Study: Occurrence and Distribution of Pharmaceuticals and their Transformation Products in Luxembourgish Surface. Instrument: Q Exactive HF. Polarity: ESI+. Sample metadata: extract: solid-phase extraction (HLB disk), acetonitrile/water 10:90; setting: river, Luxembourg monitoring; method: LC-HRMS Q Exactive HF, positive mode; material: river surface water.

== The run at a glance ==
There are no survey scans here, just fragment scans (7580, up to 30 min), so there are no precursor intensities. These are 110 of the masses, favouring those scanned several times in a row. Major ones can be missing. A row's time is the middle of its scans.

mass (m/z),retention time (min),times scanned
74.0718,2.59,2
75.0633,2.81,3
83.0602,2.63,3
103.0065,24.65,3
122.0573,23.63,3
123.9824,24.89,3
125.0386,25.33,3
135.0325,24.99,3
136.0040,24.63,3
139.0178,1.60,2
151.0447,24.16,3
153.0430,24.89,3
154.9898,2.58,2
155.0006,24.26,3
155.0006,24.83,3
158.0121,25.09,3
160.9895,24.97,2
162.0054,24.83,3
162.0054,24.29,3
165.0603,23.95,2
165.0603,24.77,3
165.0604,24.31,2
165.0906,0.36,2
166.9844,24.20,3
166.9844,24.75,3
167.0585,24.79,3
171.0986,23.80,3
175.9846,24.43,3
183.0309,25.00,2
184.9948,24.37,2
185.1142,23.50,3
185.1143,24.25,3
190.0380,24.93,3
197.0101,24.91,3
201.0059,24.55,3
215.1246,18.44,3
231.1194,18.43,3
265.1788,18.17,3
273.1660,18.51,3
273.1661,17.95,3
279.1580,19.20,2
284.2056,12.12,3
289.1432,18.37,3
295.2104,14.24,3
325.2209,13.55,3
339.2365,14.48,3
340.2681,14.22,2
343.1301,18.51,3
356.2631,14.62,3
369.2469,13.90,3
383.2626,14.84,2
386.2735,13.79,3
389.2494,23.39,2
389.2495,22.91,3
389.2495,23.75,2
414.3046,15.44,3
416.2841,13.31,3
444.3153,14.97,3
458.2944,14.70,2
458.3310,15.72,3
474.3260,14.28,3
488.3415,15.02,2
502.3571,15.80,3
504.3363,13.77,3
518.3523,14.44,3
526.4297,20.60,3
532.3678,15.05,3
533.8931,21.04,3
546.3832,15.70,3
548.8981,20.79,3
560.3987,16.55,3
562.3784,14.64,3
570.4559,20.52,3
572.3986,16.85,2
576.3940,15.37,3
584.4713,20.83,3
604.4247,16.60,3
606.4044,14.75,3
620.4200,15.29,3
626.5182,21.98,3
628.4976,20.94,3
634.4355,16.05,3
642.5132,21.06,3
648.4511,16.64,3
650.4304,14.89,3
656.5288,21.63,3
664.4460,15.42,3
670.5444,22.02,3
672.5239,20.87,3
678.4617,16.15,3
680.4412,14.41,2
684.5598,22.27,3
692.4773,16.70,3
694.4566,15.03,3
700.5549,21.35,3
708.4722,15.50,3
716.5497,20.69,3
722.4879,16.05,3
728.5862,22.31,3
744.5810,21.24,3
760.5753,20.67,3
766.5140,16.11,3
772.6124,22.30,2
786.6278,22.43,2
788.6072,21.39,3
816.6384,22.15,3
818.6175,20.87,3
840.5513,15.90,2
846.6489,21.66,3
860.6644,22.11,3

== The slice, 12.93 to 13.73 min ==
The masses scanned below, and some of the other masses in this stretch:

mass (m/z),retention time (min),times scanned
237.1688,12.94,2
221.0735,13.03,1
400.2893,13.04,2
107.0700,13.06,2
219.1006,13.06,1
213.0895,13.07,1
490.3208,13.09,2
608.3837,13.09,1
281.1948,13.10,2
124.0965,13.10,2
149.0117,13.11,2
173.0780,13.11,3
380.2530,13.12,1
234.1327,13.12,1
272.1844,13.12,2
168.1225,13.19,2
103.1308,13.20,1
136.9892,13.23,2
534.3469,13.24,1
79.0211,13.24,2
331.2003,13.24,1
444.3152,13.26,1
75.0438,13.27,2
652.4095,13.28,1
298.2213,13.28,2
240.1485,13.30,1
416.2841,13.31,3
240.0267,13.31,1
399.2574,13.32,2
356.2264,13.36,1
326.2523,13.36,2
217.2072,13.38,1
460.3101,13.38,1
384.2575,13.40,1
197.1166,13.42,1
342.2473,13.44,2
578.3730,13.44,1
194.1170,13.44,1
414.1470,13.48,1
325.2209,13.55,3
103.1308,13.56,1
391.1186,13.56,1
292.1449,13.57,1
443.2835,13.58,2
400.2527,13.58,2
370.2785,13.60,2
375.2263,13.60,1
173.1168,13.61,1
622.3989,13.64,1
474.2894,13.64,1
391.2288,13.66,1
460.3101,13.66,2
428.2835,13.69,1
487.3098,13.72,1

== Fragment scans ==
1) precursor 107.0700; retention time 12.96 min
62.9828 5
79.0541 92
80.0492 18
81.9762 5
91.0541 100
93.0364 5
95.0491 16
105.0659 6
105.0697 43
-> C4H11O3+; most likely C4H10O3 as [M+H]+. No structure assigned.

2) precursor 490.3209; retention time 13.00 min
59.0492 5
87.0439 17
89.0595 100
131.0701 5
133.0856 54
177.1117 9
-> [M+NH4]+ of C21H44O11, probably COCCOCCOCCOCCOCCOCCOCCOCCOCCOCCO. Confidence 0.72. Class: Organooxygen compounds.
Candidates for C21H44O11 [M+NH4]+, with the chance of each:
72% COCCOCCOCCOCCOCCOCCOCCOCCOCCOCCO
28% not listed
Peak assignments:
177.1117 C8H17O4+
133.0856 C6H13O3+
131.0701 C6H11O3+
89.0595 C4H9O2+
87.0439 C4H7O2+
59.0492 C3H7O+

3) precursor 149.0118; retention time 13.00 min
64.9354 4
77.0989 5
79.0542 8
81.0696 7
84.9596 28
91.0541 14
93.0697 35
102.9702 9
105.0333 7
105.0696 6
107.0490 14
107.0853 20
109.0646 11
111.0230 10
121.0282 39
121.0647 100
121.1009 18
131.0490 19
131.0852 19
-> No confident match or formula.

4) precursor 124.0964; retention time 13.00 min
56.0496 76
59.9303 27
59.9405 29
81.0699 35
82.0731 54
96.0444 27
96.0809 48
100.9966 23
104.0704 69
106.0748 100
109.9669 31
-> Ion formula probably C4H14NO3+. This ion alone may not settle the call.

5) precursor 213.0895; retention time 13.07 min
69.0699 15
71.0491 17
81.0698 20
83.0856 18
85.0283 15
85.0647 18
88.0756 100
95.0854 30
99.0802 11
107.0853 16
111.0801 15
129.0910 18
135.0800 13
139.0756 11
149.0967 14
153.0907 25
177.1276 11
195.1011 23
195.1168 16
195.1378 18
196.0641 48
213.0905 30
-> Formula candidates: C6H17N2O4S+, score 0.15. Precursor loses NH3 to 196.0641. Fragments with one fitting formula: 149.0967 C10H13O+, 107.0853 C8H11+, 95.0854 C7H11+, 88.0756 C4H10NO+, 85.0283 C4H5O2+, 83.0856 C6H11+, 81.0698 C6H9+, 71.0491 C4H7O+, 69.0699 C5H9+.

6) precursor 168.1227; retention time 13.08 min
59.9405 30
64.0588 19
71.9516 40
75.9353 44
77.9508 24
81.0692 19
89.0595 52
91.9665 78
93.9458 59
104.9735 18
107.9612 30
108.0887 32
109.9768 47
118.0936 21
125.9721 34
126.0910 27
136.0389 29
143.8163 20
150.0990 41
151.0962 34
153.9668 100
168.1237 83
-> Ion formula probably C6H18NO4+. This ion alone may not settle the call.

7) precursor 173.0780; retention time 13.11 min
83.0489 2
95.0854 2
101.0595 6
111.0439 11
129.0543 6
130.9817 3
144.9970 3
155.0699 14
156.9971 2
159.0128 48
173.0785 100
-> Ion formula probably C6H14NaO4+. The call may need more than this one scan.

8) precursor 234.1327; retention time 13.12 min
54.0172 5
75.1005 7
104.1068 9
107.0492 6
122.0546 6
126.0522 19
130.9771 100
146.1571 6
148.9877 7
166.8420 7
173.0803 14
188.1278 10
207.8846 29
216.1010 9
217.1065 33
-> Ion formula probably C10H20NO5+. A better scan would help confirm this.

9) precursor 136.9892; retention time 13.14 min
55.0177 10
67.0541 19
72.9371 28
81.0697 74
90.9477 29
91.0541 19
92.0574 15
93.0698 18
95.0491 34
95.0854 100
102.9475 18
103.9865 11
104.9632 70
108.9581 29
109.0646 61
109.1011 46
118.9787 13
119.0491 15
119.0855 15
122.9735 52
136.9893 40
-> Likely iron adduct ion: FeC2H9O3+. Confidence 0.97.

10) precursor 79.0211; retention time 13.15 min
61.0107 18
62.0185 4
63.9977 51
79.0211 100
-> [M+H]+ of C2H6OS: Dimethyl sulfoxide, C[S+](C)[O-]. Confidence 0.90.
Candidates for C2H6OS [M+H]+, with the chance of each:
90% Dimethyl sulfoxide, C[S+](C)[O-]
10% not listed
Peak assignments:
79.0211 precursor
61.0107 C2H5S+ loss of H2O

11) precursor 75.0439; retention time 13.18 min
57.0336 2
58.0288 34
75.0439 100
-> C3H7O2+; most likely C3H6O2 as [M+H]+. No structure assigned.

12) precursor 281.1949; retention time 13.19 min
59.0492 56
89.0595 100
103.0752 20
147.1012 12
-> C13H29O6+; most likely C13H28O6 as [M+H]+. No structure assigned. Confidence 0.99. Class: Organooxygen compounds.
Peak assignments:
147.1012 C7H15O3+ loss of C6H14O3
103.0752 C5H11O2+ loss of C8H18O4
89.0595 C4H9O2+ loss of C9H20O4
59.0492 C3H7O+

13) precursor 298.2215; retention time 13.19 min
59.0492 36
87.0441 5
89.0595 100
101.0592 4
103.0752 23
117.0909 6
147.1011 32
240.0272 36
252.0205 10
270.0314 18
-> Composition C13H32NO6+; not identified further. This ion alone may not settle the call. Confidence 0.94.
Peak assignments:
147.1011 C7H15O3+
117.0909 C6H13O2+
103.0752 C5H11O2+
101.0592 C5H9O2+
89.0595 C4H9O2+
87.0441 C4H7O2+
59.0492 C3H7O+

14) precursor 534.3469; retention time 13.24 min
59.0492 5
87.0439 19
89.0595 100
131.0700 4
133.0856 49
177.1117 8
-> C23H52NO12+; most likely C23H48O12 as [M+NH4]+. No structure assigned. Confidence 0.99. Class: Organooxygen compounds.
Peak assignments:
177.1117 C8H17O4+
133.0856 C6H13O3+
131.0700 C6H11O3+
89.0595 C4H9O2+
87.0439 C4H7O2+
59.0492 C3H7O+

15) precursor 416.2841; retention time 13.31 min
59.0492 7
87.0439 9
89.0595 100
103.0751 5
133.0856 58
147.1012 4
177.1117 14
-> C18H42NO9+; most likely C18H38O9 as [M+NH4]+. No structure assigned. Confidence 0.99. Class: Organooxygen compounds.
Candidates for C18H38O9 [M+NH4]+, with the chance of each:
13% CC(O)COC(C)COCCOCCOCCOCCOCCOCCO (in silico)
5% COCCOCCOCCOCCOCCOCCOCCOCCCO
5% COCCOCCOCCOCCOCCOCCOCCOCCOC
3% CC(CO)OCC(C)OCCOCCOCCOCCOCCOCCO (in silico)
74% not listed
Peak assignments:
177.1117 C8H17O4+
147.1012 C7H15O3+
133.0856 C6H13O3+
103.0751 C5H11O2+
89.0595 C4H9O2+
87.0439 C4H7O2+
59.0492 C3H7O+

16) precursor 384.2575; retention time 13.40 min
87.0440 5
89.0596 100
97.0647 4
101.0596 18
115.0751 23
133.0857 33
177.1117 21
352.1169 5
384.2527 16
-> C17H38NO8+; most likely C17H34O8 as [M+NH4]+. No structure assigned. Confidence 0.82.
Candidates for C17H34O8 [M+NH4]+, with the chance of each:
11% C=CCOCCOCCOCCOCCOCCOCCOCCO
6% C=C(C)OCCOCCOCCOCCOCCOCCOCCO
83% not listed
Peak assignments:
177.1117 C8H17O4+
133.0857 C6H13O3+
115.0751 C6H11O2+
101.0596 C5H9O2+
97.0647 C6H9O+
89.0596 C4H9O2+
87.0440 C4H7O2+

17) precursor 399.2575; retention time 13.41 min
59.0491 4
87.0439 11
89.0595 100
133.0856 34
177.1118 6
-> Appears at about the same time as scan 15, and together they fit one molecule, C18H38O9, as [M+NH4]+ there and [M+H]+ here. So this ion is probably C18H39O9+.
Peak assignments:
177.1118 C8H17O4+
133.0856 C6H13O3+
89.0595 C4H9O2+
87.0439 C4H7O2+
59.0491 C3H7O+

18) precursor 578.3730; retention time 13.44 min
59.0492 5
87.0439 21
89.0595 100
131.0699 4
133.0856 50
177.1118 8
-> C25H56NO13+; most likely C25H52O13 as [M+NH4]+. No structure assigned. Confidence 0.99. Class: Organooxygen compounds.
Peak assignments:
177.1118 C8H17O4+
133.0856 C6H13O3+
131.0699 C6H11O3+
89.0595 C4H9O2+
87.0439 C4H7O2+
59.0492 C3H7O+

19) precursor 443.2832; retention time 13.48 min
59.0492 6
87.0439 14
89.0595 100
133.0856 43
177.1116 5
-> C20H43O10+; most likely C20H42O10 as [M+H]+. No structure assigned. Confidence 0.94. Class: Organooxygen compounds.
Peak assignments:
177.1116 C8H17O4+
133.0856 C6H13O3+
89.0595 C4H9O2+
87.0439 C4H7O2+
59.0492 C3H7O+

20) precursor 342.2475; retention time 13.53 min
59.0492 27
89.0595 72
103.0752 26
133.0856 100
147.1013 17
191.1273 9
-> C15H36NO7+; most likely C15H32O7 as [M+NH4]+. No structure assigned. Confidence 0.91. Class: Organooxygen compounds.
Candidates for C15H32O7 [M+NH4]+, with the chance of each:
6% CC(CO)OCC(C)OCC(C)OCCOCCOCCO (in silico)
6% CC(O)COC(C)COC(C)COCCOCCOCCO (in silico)
6% CCOCCOCCOCCOCCOCCOCCOC
82% not listed
Peak assignments:
147.1013 C7H15O3+
133.0856 C6H13O3+
103.0752 C5H11O2+
89.0595 C4H9O2+
59.0492 C3H7O+

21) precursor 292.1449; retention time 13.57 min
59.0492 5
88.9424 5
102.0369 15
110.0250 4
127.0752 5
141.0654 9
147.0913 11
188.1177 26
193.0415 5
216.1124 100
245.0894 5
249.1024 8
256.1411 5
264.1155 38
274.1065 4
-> Fragments with one fitting formula: 147.0913 C9H11N2+, 141.0654 C6H9N2O2+, 59.0492 C3H7O+.

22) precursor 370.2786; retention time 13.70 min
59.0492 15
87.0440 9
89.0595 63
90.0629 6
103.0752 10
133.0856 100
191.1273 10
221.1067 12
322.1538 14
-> C17H40NO7+; most likely C17H36O7 as [M+NH4]+. No structure assigned. Confidence 0.73.
Peak assignments:
191.1273 C9H19O4+
133.0856 C6H13O3+
103.0752 C5H11O2+
89.0595 C4H9O2+
87.0440 C4H7O2+
59.0492 C3H7O+

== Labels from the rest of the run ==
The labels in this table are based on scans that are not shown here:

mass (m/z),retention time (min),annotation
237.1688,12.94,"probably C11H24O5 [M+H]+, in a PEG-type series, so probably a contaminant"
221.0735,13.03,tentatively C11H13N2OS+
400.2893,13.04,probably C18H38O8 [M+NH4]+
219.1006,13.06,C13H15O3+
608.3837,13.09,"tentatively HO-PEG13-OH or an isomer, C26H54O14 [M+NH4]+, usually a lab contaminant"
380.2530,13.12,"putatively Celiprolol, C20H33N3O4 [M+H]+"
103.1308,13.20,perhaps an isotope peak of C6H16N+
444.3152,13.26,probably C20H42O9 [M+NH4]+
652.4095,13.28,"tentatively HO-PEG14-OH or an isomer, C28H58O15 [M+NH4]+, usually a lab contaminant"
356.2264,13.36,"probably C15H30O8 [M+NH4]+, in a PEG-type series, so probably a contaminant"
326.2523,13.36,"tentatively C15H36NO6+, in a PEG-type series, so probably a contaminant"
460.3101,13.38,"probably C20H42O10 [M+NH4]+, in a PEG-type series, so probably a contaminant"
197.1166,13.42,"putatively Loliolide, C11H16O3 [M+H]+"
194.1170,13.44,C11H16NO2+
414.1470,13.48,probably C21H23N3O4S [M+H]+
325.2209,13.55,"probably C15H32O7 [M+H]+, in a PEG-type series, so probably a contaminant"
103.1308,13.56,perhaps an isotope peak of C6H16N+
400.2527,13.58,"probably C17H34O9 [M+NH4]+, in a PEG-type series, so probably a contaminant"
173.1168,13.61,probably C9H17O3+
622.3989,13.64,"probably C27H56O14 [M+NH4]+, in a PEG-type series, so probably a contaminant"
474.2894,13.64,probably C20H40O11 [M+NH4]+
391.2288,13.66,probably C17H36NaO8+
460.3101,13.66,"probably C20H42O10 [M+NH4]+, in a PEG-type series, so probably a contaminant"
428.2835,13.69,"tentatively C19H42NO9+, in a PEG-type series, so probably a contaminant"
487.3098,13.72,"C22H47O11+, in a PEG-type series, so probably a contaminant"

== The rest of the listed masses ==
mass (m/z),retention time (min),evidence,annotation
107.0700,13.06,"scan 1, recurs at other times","probably C4H10O3 [M+H]+ (perhaps background, or a peak's tail)"
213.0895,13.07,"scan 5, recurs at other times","unassigned (perhaps background, or a peak's tail)"
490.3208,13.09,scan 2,"likely COCCOCCOCCOCCOCCOCCOCCOCCOCCOCCO, C21H44O11 [M+NH4]+, usually a lab contaminant"
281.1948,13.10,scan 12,"probably C13H28O6 [M+H]+, in a PEG-type series, so probably a contaminant"
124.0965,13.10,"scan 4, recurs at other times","tentatively C4H14NO3+ (perhaps background, or a peak's tail)"
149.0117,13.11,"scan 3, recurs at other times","unassigned (perhaps background, or a peak's tail)"
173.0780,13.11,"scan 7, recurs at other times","tentatively C6H14NaO4+ (perhaps background, or a peak's tail)"
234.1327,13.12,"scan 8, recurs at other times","tentatively C10H20NO5+ (perhaps background, or a peak's tail)"
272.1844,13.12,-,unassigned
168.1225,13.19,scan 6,tentatively C6H18NO4+
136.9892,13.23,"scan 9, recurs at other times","probably an iron adduct ion (perhaps background, or a peak's tail)"
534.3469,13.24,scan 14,"probably C23H48O12 [M+NH4]+, in a PEG-type series, so probably a contaminant"
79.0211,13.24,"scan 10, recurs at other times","Dimethyl sulfoxide, C2H6OS [M+H]+, usually a lab contaminant (perhaps background, or a peak's tail)"
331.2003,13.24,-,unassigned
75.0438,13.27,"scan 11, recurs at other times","probably C3H6O2 [M+H]+ (perhaps background, or a peak's tail)"
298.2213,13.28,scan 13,"probably C13H32NO6+, in a PEG-type series, so probably a contaminant"
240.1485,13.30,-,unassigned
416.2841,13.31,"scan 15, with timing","probably [M+NH4]+ of the molecule that gives 399.2574 (C18H38O9), in a PEG-type series, so probably a contaminant"
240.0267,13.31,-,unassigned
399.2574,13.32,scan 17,"probably C18H38O9 [M+H]+, in a PEG-type series, so probably a contaminant"
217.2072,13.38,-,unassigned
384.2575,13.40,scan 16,"probably C17H34O8 [M+NH4]+, in a PEG-type series, so probably a contaminant"
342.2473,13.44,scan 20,"probably C15H32O7 [M+NH4]+, in a PEG-type series, so probably a contaminant"
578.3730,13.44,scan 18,"probably C25H52O13 [M+NH4]+, in a PEG-type series, so probably a contaminant"
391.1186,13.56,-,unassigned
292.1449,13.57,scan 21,unassigned
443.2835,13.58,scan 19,"probably C20H42O10 [M+H]+, in a PEG-type series, so probably a contaminant"
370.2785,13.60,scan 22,"probably C17H36O7 [M+NH4]+, in a PEG-type series, so probably a contaminant"
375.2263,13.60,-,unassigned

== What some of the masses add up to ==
- At 13.32 min, 2 masses probably come from one molecule, C18H38O9, in a PEG-type series, so probably a contaminant: 399.2574 [M+H]+ and 416.2841 [M+NH4]+.